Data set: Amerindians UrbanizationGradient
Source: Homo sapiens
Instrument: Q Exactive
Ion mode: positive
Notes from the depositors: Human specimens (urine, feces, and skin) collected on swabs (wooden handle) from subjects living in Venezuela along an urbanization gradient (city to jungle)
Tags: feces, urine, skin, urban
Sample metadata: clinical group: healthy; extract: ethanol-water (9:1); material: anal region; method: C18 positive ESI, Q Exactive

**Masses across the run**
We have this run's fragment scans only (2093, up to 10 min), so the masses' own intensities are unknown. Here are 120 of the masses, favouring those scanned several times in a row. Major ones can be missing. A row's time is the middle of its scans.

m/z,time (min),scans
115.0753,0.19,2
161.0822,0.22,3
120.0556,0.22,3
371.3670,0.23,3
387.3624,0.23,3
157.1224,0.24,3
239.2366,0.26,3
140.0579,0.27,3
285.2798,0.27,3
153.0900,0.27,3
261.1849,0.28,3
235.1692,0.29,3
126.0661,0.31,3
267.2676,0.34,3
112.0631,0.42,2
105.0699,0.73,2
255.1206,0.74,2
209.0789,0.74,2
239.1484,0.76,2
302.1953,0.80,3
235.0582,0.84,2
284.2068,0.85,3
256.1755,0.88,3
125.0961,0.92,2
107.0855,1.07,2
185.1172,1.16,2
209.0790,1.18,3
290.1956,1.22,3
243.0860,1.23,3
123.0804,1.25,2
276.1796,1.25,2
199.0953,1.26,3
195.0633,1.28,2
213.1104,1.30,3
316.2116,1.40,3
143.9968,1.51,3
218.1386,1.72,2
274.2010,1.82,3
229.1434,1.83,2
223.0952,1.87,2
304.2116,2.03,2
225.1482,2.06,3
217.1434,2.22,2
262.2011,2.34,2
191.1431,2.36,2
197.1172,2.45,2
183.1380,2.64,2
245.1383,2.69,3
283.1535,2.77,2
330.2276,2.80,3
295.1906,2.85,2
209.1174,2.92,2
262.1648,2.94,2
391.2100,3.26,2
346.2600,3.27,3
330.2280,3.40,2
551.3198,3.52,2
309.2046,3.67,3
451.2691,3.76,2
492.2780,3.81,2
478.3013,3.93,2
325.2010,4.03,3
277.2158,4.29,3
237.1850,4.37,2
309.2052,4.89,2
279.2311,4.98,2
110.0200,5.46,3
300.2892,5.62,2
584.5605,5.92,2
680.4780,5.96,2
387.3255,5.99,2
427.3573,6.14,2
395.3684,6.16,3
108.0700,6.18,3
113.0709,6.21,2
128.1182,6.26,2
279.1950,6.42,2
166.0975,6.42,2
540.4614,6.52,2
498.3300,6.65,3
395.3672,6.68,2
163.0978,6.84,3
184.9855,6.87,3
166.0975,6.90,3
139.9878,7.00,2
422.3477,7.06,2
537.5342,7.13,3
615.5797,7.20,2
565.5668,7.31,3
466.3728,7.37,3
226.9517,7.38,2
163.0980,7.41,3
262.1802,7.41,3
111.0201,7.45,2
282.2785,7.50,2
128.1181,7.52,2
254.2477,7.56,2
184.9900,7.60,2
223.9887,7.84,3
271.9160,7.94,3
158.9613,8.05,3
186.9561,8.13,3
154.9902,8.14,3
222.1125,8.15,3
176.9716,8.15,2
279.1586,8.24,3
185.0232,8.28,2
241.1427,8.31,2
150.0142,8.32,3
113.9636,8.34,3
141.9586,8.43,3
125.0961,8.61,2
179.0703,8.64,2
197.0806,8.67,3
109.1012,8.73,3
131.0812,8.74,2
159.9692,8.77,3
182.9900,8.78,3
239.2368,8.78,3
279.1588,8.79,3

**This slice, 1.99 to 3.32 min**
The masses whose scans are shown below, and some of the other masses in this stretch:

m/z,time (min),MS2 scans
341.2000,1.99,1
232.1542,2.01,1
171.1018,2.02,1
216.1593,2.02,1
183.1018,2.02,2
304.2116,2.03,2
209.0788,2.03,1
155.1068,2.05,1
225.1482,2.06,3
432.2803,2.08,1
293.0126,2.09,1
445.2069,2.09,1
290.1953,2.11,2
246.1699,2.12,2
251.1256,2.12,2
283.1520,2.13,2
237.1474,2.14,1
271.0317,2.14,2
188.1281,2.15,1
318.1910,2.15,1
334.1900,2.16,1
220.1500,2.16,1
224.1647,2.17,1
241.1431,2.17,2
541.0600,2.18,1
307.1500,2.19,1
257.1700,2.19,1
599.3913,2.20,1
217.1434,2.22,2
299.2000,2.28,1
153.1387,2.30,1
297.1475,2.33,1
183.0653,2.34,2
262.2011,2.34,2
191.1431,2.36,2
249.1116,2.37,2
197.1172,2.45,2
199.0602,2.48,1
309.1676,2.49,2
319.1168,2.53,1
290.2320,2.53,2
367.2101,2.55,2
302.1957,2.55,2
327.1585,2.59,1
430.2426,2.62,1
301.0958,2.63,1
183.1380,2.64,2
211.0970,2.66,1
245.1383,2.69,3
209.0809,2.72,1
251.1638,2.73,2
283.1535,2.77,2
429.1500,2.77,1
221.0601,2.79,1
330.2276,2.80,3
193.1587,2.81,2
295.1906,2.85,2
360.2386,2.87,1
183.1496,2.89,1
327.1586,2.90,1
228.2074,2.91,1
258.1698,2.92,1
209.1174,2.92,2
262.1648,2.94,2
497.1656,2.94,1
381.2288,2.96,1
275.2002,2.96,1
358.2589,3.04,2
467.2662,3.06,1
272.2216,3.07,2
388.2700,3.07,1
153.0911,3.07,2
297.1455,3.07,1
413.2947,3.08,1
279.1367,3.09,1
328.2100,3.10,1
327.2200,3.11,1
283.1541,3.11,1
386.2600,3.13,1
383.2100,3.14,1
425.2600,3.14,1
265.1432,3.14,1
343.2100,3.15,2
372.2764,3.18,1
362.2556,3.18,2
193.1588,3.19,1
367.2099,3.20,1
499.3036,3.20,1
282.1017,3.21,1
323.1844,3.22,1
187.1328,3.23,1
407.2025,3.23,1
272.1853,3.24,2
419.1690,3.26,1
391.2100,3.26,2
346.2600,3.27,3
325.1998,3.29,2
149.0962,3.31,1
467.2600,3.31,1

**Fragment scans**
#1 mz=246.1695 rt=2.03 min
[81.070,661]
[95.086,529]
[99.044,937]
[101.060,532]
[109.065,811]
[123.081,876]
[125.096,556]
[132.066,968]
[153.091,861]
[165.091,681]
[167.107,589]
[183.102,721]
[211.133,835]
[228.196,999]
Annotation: Tentative composition C12H24NO4+. (p = 0.71).
Peak assignments:
- 81.070 = C6H9+
- 95.086 = C7H11+
- 99.044 = C5H7O2+
- 101.060 = C5H9O2+
- 109.065 = C7H9O+
- 153.091 = C9H13O2+
- 165.091 = C10H13O2+
- 167.107 = C10H15O2+
- 183.102 = C10H15O3+
- 211.133 = C12H19O3+ (H2O + NH3 lost)

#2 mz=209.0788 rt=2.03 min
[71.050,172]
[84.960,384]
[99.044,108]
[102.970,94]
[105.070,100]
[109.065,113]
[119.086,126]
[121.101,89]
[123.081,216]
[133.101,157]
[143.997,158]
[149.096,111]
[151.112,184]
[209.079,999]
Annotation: Tentative composition C9H14NaO4+. (p = 0.56).
Peak assignments:
- 71.050 = C4H7O+
- 99.044 = C5H7O2+
- 105.070 = C8H9+
- 109.065 = C7H9O+
- 209.079 = precursor

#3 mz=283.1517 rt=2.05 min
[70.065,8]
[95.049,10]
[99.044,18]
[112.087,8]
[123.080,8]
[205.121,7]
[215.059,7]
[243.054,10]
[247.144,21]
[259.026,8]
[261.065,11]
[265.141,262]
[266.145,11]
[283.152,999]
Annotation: C13H24NaO5+; most likely C13H24O5 as [M+Na]+. No structure assigned. (p = 0.79).
Peak assignments:
- 99.044 = C5H7O2+
- 265.141 = C13H22NaO4+ (H2O lost)
- 283.152 = precursor

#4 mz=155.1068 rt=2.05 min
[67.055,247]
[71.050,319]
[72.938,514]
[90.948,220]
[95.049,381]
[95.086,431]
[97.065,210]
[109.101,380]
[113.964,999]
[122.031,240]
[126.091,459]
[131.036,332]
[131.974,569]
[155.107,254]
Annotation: C9H15O2+; most likely C9H14O2 as [M+H]+. No structure assigned. Some main peaks are unassigned, so the spectrum may be mixed.

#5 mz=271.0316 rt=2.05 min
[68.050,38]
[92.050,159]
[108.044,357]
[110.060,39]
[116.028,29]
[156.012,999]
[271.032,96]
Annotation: sulfamethizole, C9H10N4O2S2, [M+H]+, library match (level 2). SMILES Cc1nnc(NS(=O)(=O)c2ccc(N)cc2)s1. Compound class: Benzenoids > Benzene and substituted derivatives.
Peak assignments:
- 92.050 = C6H6N+ (piece *c1ccc(N)cc1)
- 108.044 = C6H6NO+
- 110.060 = C6H8NO+
- 116.028 = C3H6N3S+
- 156.012 = C6H6NO2S+ (piece *S(=O)(=O)c1ccc(N)cc1)
- 271.032 = precursor

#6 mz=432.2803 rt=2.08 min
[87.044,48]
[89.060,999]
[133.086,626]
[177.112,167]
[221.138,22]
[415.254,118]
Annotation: Likely Nonaethylene glycol, OCCOCCOCCOCCOCCOCCOCCOCCOCCO (C18H38O10, [M+NH4]+). (p = 0.88). Class: Organooxygen compounds.
Chance of each structure for C18H38O10 [M+NH4]+:
- 0.88 Nonaethylene glycol, OCCOCCOCCOCCOCCOCCOCCOCCOCCO
- 0.12 not listed
Peak assignments:
- 87.044 = C4H7O2+
- 89.060 = C4H9O2+ (piece *CCOCCO)
- 177.112 = C8H17O4+ (piece *CCOCCOCCOCCO)
- 415.254 = C18H39O10+ (NH3 lost)

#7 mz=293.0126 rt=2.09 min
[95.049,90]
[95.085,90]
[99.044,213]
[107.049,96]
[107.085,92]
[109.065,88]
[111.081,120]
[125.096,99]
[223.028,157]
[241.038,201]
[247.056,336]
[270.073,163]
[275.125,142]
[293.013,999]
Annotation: Comes out with scan 5, and together they fit one molecule, C9H10N4O2S2, as [M+H]+ there and [M+Na]+ here. That would make the ion C9H10N4NaO2S2+.

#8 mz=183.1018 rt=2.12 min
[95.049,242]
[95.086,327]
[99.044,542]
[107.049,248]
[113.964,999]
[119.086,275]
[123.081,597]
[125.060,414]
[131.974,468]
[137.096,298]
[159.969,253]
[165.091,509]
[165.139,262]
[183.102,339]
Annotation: C10H15O3+; most likely C10H14O3 as [M+H]+. No structure assigned. (p = 0.82).
Peak assignments:
- 95.049 = C6H7O+ (C4H8O2 lost)
- 95.086 = C7H11+ (C3H4O3 lost)
- 99.044 = C5H7O2+ (C5H8O lost)
- 107.049 = C7H7O+ (C3H8O2 lost)
- 119.086 = C9H11+ (CH2O2 + H2O lost)
- 125.060 = C7H9O2+ (C3H6O lost)
- 137.096 = C9H13O+ (CH2O2 lost)
- 165.091 = C10H13O2+ (H2O lost)
- 183.102 = precursor

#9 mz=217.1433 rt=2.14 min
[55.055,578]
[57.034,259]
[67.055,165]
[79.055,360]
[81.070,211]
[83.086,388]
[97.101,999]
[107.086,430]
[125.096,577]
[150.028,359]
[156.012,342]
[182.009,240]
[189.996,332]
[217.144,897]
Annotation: A weak lead: MG 8:0;O, C11H22O5, [M+H-H2O]+. (p = 0.63).
Peak assignments:
- 55.055 = C4H7+
- 57.034 = C3H5O+
- 67.055 = C5H7+
- 79.055 = C6H7+
- 81.070 = C6H9+
- 83.086 = C6H11+
- 97.101 = C7H13+
- 107.086 = C8H11+
- 217.144 = precursor

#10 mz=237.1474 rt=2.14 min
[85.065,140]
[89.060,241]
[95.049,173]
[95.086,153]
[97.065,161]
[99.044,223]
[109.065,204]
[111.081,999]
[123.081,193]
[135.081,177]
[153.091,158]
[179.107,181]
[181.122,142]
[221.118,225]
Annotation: Tentative composition C14H21O3+. (p = 0.63).
Chance of each structure for C14H20O3 [M+H]+:
- 0.26 CC(=O)C=C(C)C12OOC(C=C1C)CC2(C)C
- 0.03 CC(=O)C=C(C)C12OC1(C)C1OC1CC2(C)C
- 0.71 not listed
Peak assignments:
- 85.065 = C5H9O+
- 95.049 = C6H7O+
- 95.086 = C7H11+
- 97.065 = C6H9O+
- 99.044 = C5H7O2+
- 109.065 = C7H9O+
- 111.081 = C7H11O+
- 135.081 = C9H11O+
- 153.091 = C9H13O2+ (C5H8O lost)
- 179.107 = C11H15O2+ (C3H6O lost)
- 181.122 = C11H17O2+ (C3H4O lost)
- 221.118 = C13H17O3+ (CH4 lost)

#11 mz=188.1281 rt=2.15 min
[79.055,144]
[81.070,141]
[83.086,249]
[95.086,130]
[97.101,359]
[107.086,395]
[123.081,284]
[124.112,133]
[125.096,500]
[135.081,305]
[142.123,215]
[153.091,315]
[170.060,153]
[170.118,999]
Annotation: [M+H]+ of C9H17NO3; best candidate, uncertain: 9-amino-9-oxononanoic acid, NC(=O)CCCCCCCC(=O)O. (p = 0.50). Class: Fatty Acyls.
Chance of each structure for C9H17NO3 [M+H]+:
- 0.50 9-amino-9-oxononanoic acid, NC(=O)CCCCCCCC(=O)O
- 0.07 8-amino-7-oxononanoic acid, CC(N)C(=O)CCCCCC(=O)O
- 0.05 8-amino-2-methyl-8-oxooctanoic acid, CC(CCCCCC(N)=O)C(=O)O
- 0.38 not listed
Peak assignments:
- 79.055 = C6H7+
- 81.070 = C6H9+
- 83.086 = C6H11+
- 95.086 = C7H11+ (C2H7NO3 lost)
- 97.101 = C7H13+ (C2H5NO3 lost)
- 107.086 = C8H11+
- 124.112 = C8H14N+ (CH2O2 + H2O lost)
- 135.081 = C9H11O+ (2 H2O + NH3 lost)
- 142.123 = C8H16NO+ (CH2O2 lost)
- 153.091 = C9H13O2+ (H2O + NH3 lost)
- 170.118 = C9H16NO2+ (H2O lost)

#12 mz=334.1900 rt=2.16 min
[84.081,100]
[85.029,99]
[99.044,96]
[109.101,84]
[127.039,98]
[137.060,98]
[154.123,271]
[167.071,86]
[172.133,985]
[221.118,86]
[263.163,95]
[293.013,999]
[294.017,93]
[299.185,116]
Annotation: By mass alone: 172.133 C9H18NO2+, 154.123 C9H16NO+, 127.039 C6H7O3+, 109.101 C8H13+, 99.044 C5H7O2+, 85.029 C4H5O2+, 84.081 C5H10N+.

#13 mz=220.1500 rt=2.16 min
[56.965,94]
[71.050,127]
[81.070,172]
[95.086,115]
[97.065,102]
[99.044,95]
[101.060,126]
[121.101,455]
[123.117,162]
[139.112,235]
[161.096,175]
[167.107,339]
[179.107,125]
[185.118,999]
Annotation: By mass alone: 71.050 C4H7O+.

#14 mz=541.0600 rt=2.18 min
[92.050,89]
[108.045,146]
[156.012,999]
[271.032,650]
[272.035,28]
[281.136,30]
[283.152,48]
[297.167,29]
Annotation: Possibly a dimer of the ion at 271.032. By mass alone: 108.045 C6H6NO+, 92.050 C6H6N+.

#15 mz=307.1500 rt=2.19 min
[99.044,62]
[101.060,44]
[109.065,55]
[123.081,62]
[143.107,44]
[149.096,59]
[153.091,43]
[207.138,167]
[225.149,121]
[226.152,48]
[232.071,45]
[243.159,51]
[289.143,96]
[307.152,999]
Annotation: By mass alone: 149.096 C10H13O+, 143.107 C8H15O2+, 109.065 C7H9O+, 101.060 C5H9O2+, 99.044 C5H7O2+.

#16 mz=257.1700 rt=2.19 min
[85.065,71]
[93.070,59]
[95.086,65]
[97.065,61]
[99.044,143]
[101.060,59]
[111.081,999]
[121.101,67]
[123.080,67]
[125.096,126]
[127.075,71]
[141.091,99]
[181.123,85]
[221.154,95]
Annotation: By mass alone: 111.081 C7H11O+, 97.065 C6H9O+, 95.086 C7H11+, 93.070 C7H9+, 85.065 C5H9O+.

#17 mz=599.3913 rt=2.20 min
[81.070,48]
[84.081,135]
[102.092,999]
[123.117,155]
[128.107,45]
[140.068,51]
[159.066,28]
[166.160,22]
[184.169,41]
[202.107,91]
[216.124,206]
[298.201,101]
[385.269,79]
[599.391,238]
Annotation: Candidate ion formulas, none certain: C31H55N2O9+ 0.44. By mass alone: 123.117 C9H15+, 102.092 C5H12NO+, 84.081 C5H10N+.

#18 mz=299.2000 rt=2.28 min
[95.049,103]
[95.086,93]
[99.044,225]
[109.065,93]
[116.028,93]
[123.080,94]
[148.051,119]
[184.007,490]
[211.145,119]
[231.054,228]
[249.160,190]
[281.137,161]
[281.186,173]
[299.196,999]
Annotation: By mass alone: 109.065 C7H9O+, 99.044 C5H7O2+, 95.086 C7H11+, 95.049 C6H7O+.

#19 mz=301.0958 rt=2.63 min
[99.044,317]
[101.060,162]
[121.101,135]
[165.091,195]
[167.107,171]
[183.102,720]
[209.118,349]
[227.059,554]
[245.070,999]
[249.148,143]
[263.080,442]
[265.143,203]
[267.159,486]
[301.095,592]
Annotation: By mass alone: 101.060 C5H9O2+, 99.044 C5H7O2+.

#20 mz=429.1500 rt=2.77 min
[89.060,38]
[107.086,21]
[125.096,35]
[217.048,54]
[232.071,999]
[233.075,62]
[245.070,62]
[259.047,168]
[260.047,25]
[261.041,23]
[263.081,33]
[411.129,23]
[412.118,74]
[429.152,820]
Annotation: [M+Na]+ of C21H26O8; best candidate, uncertain: COc1cc(C(O)C(CO)Oc2c(OC)cc(C=CCO)cc2OC)ccc1O. (p = 0.55).
Chance of each structure for C21H26O8 [M+Na]+:
- 0.55 COc1cc(C(O)C(CO)Oc2c(OC)cc(C=CCO)cc2OC)ccc1O
- 0.04 COc1ccc(C(O)C(CO)Oc2c(OC)cc(C=CCO)cc2OC)cc1O
- 0.41 not listed
Peak assignments:
- 217.048 = C10H10NaO4+
- 232.071 = C11H13NaO4+•
- 429.152 = precursor

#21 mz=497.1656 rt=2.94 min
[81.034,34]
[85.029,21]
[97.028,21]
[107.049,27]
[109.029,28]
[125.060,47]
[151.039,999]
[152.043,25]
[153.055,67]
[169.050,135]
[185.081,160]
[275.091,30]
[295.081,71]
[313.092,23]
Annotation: Composition C23H29O12+; not identified further. (p = 1.00). Class: Tannins.
Peak assignments:
- 125.060 = C7H9O2+
- 151.039 = C8H7O3+
- 153.055 = C8H9O3+
- 169.050 = C8H9O4+
- 185.081 = C9H13O4+
- 295.081 = C14H15O7+

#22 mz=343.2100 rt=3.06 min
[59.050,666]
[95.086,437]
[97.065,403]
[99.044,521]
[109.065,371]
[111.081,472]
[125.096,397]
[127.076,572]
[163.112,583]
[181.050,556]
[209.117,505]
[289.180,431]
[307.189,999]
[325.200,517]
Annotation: C18H31O6+; most likely C18H30O6 as [M+H]+. No structure assigned. (p = 0.71).
Peak assignments:
- 59.050 = C3H7O+
- 95.086 = C7H11+
- 97.065 = C6H9O+
- 99.044 = C5H7O2+
- 109.065 = C7H9O+
- 111.081 = C7H11O+
- 127.076 = C7H11O2+
- 163.112 = C11H15O+
- 181.050 = C9H9O4+
- 209.117 = C12H17O3+
- 289.180 = C18H25O3+ (3 H2O lost)
- 307.189 = C18H27O4+ (2 H2O lost)
- 325.200 = C18H29O5+ (H2O lost)

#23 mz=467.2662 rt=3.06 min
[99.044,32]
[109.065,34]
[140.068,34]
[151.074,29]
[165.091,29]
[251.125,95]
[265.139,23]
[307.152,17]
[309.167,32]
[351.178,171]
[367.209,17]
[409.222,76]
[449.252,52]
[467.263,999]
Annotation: By mass alone: 109.065 C7H9O+, 99.044 C5H7O2+.

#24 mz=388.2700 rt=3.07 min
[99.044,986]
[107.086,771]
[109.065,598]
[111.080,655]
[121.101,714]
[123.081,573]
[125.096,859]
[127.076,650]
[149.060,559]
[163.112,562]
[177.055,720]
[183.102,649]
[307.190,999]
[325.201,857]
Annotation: Tentative composition C20H38NO6+. A better scan would help confirm this. (p = 0.90).
Peak assignments:
- 99.044 = C5H7O2+
- 107.086 = C8H11+
- 109.065 = C7H9O+
- 111.080 = C7H11O+
- 127.076 = C7H11O2+
- 149.060 = C9H9O2+
- 163.112 = C11H15O+
- 177.055 = C10H9O3+
- 183.102 = C10H15O3+
- 307.190 = C18H27O4+
- 325.201 = C18H29O5+

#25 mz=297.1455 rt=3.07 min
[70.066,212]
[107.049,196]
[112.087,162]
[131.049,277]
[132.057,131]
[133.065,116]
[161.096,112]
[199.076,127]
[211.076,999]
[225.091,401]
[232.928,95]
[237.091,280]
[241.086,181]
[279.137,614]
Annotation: By mass alone: 112.087 C5H10N3+, 107.049 C7H7O+, 70.066 C4H8N+. Commonly read as 70.066 (proline immonium), though other structures fit.

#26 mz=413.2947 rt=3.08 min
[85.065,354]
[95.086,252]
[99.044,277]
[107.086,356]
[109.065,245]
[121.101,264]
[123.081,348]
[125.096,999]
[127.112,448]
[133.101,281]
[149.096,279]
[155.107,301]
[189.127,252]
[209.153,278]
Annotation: By mass alone: 155.107 C9H15O2+, 149.096 C10H13O+, 127.112 C8H15O+, 109.065 C7H9O+, 107.086 C8H11+, 99.044 C5H7O2+, 95.086 C7H11+, 85.065 C5H9O+.

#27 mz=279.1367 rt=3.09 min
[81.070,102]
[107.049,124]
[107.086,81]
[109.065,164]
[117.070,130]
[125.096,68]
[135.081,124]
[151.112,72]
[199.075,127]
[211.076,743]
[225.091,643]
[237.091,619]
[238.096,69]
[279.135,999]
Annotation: Candidate ion formulas, none certain: C11H23N2O4S+ 0.23. By mass alone: 151.112 C10H15O+, 135.081 C9H11O+, 117.070 C9H9+, 109.065 C7H9O+, 107.086 C8H11+, 107.049 C7H7O+, 81.070 C6H9+.

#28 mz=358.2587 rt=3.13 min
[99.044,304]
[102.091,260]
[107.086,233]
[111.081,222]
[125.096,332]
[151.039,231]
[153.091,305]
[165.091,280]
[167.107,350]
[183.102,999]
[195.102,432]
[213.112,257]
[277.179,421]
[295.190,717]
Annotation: Composition C19H36NO5+; not identified further. (p = 0.93).
Peak assignments:
- 99.044 = C5H7O2+
- 107.086 = C8H11+
- 111.081 = C7H11O+
- 151.039 = C8H7O3+
- 153.091 = C9H13O2+
- 165.091 = C10H13O2+
- 167.107 = C10H15O2+
- 183.102 = C10H15O3+
- 195.102 = C11H15O3+
- 213.112 = C11H17O4+
- 277.179 = C17H25O3+
- 295.190 = C17H27O4+

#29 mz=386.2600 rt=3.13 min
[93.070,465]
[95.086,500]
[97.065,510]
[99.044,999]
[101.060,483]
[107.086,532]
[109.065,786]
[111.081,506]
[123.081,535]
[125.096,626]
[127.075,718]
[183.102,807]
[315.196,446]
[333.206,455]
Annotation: By mass alone: 127.075 C7H11O2+, 111.081 C7H11O+, 109.065 C7H9O+, 107.086 C8H11+, 101.060 C5H9O2+, 99.044 C5H7O2+, 97.065 C6H9O+, 95.086 C7H11+, 93.070 C7H9+.

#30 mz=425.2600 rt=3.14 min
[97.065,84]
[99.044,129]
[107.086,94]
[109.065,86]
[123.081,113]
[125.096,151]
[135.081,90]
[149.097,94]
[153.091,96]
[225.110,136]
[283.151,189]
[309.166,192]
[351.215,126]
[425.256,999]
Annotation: By mass alone: 149.097 C10H13O+, 135.081 C9H11O+, 109.065 C7H9O+, 107.086 C8H11+, 99.044 C5H7O2+, 97.065 C6H9O+.

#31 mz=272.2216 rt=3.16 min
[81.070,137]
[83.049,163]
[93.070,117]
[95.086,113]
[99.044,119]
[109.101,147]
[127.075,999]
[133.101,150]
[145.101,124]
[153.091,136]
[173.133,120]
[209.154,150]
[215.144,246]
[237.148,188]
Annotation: C15H30NO3+; most likely C15H26O3 as [M+NH4]+. No structure assigned. (p = 0.81).
Peak assignments:
- 81.070 = C6H9+
- 83.049 = C5H7O+
- 93.070 = C7H9+
- 95.086 = C7H11+
- 99.044 = C5H7O2+
- 109.101 = C8H13+
- 127.075 = C7H11O2+
- 145.101 = C11H13+
- 173.133 = C13H17+
- 209.154 = C13H21O2+

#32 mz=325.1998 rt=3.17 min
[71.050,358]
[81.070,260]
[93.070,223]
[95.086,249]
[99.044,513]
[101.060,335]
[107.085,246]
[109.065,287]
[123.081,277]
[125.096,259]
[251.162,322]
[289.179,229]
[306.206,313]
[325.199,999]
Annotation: Candidate ion formulas, none certain: C18H29O5+ 0.80. If C18H29O5+: fragment formulas: 289.179 C18H25O3+, 109.065 C7H9O+, 107.085 C8H11+, 101.060 C5H9O2+, 99.044 C5H7O2+, 95.086 C7H11+, 93.070 C7H9+, 81.070 C6H9+, 71.050 C4H7O+. Losses from the precursor: 2 H2O to 289.179.

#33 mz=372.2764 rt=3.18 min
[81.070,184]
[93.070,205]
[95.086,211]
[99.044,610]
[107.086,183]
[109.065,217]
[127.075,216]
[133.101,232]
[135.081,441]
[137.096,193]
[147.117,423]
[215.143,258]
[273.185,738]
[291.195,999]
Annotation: Tentative composition C20H38NO5+. A better scan would help confirm this. (p = 0.80).
Peak assignments:
- 81.070 = C6H9+
- 93.070 = C7H9+
- 95.086 = C7H11+
- 99.044 = C5H7O2+
- 107.086 = C8H11+
- 109.065 = C7H9O+
- 127.075 = C7H11O2+
- 135.081 = C9H11O+
- 137.096 = C9H13O+
- 147.117 = C11H15+
- 273.185 = C18H25O2+
- 291.195 = C18H27O3+

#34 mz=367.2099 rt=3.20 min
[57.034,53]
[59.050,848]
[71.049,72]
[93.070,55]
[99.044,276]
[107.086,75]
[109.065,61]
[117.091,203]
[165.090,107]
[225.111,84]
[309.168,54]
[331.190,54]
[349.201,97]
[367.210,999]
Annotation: Tentative composition C20H31O6+. A better scan would help confirm this. (p = 0.70).
Peak assignments:
- 57.034 = C3H5O+
- 59.050 = C3H7O+
- 71.049 = C4H7O+
- 93.070 = C7H9+
- 99.044 = C5H7O2+
- 107.086 = C8H11+
- 109.065 = C7H9O+
- 117.091 = C6H13O2+
- 331.190 = C20H27O4+ (2 H2O lost)
- 349.201 = C20H29O5+ (H2O lost)
- 367.210 = precursor

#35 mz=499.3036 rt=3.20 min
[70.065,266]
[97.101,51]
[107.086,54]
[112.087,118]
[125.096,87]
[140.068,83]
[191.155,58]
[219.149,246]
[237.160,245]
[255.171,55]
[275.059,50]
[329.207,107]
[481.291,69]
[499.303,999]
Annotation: By mass alone: 112.087 C5H10N3+, 107.086 C8H11+, 97.101 C7H13+, 70.065 C4H8N+. Commonly read as 70.065 (proline immonium), though other structures fit.

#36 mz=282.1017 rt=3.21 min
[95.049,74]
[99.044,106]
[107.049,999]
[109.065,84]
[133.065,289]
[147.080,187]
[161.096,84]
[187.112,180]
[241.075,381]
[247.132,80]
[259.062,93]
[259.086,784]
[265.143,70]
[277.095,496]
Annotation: By mass alone: 109.065 C7H9O+, 107.049 C7H7O+, 99.044 C5H7O2+, 95.049 C6H7O+.

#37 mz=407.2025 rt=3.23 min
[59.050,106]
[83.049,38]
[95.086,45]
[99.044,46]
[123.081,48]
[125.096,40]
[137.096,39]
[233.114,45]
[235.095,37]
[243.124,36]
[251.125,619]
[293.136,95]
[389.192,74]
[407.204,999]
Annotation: Tentative composition C20H32NaO7+. A better scan would help confirm this. (p = 0.61).
Peak assignments:
- 59.050 = C3H7O+
- 83.049 = C5H7O+
- 95.086 = C7H11+
- 99.044 = C5H7O2+
- 137.096 = C9H13O+
- 233.114 = C12H18NaO3+
- 235.095 = C11H16NaO4+
- 251.125 = C12H20NaO4+
- 293.136 = C14H22NaO5+
- 407.204 = precursor

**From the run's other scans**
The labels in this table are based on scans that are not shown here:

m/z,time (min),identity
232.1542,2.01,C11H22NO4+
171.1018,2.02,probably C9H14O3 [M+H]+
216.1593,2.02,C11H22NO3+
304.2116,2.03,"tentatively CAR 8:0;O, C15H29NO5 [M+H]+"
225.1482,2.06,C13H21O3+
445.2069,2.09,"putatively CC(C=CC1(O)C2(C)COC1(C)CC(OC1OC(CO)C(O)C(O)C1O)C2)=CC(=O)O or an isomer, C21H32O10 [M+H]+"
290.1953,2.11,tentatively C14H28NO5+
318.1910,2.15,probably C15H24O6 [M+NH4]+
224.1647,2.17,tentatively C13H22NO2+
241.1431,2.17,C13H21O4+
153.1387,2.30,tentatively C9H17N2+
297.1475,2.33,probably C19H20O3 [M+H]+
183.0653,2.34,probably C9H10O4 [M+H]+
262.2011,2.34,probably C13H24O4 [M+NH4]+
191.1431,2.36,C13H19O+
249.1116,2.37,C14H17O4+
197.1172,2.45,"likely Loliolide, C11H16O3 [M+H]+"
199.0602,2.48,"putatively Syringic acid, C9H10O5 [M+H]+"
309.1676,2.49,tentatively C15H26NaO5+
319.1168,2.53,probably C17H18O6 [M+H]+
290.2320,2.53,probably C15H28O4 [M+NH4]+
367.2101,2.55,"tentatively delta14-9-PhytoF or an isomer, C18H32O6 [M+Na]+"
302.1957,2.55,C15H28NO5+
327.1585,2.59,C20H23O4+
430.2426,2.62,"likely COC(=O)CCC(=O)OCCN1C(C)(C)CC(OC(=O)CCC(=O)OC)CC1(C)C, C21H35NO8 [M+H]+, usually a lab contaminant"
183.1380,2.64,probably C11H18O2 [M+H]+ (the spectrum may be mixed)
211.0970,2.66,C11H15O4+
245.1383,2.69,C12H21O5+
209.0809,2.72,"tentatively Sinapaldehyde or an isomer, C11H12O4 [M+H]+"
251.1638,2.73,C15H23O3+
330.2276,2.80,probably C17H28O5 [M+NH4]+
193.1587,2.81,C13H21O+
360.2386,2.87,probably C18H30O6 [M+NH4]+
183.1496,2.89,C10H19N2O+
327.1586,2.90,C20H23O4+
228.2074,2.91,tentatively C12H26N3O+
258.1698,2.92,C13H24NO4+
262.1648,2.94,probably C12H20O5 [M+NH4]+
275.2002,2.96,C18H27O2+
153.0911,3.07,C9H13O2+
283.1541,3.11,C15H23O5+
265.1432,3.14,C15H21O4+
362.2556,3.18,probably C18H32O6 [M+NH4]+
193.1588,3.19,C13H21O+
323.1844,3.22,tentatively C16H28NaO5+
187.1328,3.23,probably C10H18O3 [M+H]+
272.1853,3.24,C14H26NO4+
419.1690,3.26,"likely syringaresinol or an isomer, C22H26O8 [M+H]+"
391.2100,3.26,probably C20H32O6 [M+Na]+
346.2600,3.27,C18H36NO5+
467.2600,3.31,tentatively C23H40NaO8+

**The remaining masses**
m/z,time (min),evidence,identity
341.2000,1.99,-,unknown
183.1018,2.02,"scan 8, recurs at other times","probably C10H14O3 [M+H]+ (perhaps background, or a peak's tail)"
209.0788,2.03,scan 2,tentatively C9H14NaO4+
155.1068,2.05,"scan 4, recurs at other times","probably C9H14O2 [M+H]+ (the spectrum may be mixed) (perhaps background, or a peak's tail)"
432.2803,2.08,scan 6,"likely Nonaethylene glycol, C18H38O10 [M+NH4]+, usually a lab contaminant"
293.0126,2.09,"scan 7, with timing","probably [M+Na]+ of the molecule that gives 271.0317 (putatively sulfamethizole), often an added standard"
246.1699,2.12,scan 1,tentatively C12H24NO4+
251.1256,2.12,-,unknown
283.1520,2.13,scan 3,probably C13H24O5 [M+Na]+
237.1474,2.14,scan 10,tentatively C14H21O3+
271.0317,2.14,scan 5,"putatively sulfamethizole, C9H10N4O2S2 [M+H]+, often an added standard"
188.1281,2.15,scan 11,"tentatively 9-amino-9-oxononanoic acid, C9H17NO3 [M+H]+"
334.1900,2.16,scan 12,unknown
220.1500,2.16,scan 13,unknown
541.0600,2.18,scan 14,unknown
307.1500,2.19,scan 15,unknown
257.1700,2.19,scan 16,unknown
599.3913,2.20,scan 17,unknown
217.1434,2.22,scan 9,"tentatively MG 8:0;O, C11H22O5 [M+H-H2O]+"
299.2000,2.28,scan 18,unknown
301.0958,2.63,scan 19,unknown
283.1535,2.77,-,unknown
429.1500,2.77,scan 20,"tentatively COc1cc(C(O)C(CO)Oc2c(OC)cc(C=CCO)cc2OC)ccc1O, C21H26O8 [M+Na]+"
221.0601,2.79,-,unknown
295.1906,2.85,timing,probably [M+H-H2O]+ of the molecule that gives 330.2276 (C17H28O5)
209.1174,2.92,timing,probably [M+H-2H2O]+ of the molecule that gives 262.1648 (C12H20O5)
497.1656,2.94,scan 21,C23H29O12+
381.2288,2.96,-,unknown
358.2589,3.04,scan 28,C19H36NO5+
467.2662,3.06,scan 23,unknown
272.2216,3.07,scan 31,probably C15H26O3 [M+NH4]+
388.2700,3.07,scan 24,tentatively C20H38NO6+
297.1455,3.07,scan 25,unknown
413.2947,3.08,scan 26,unknown
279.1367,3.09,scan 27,unknown
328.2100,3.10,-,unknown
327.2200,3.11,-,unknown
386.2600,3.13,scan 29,unknown
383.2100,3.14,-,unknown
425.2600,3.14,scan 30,unknown
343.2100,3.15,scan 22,probably C18H30O6 [M+H]+
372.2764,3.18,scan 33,tentatively C20H38NO5+
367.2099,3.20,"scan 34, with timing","tentatively C20H31O6+, though it may just be [M+Na]+ of the molecule that gives 362.2556 (C18H32O6)"
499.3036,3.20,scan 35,unknown
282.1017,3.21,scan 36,unknown
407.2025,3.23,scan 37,tentatively C20H32NaO7+
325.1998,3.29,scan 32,unknown
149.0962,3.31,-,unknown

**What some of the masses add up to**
- At 2.14 min, 2 masses probably come from one molecule, putatively sulfamethizole (C9H10N4O2S2), often an added standard: 271.0317 [M+H]+ and 293.0126 [M+Na]+.
- At 2.80 min, 2 masses probably come from one molecule, C17H28O5: 330.2276 [M+NH4]+ and 295.1906 [M+H-H2O]+.
- At 2.94 min, 2 masses probably come from one molecule, C12H20O5: 262.1648 [M+NH4]+ and 209.1174 [M+H-2H2O]+.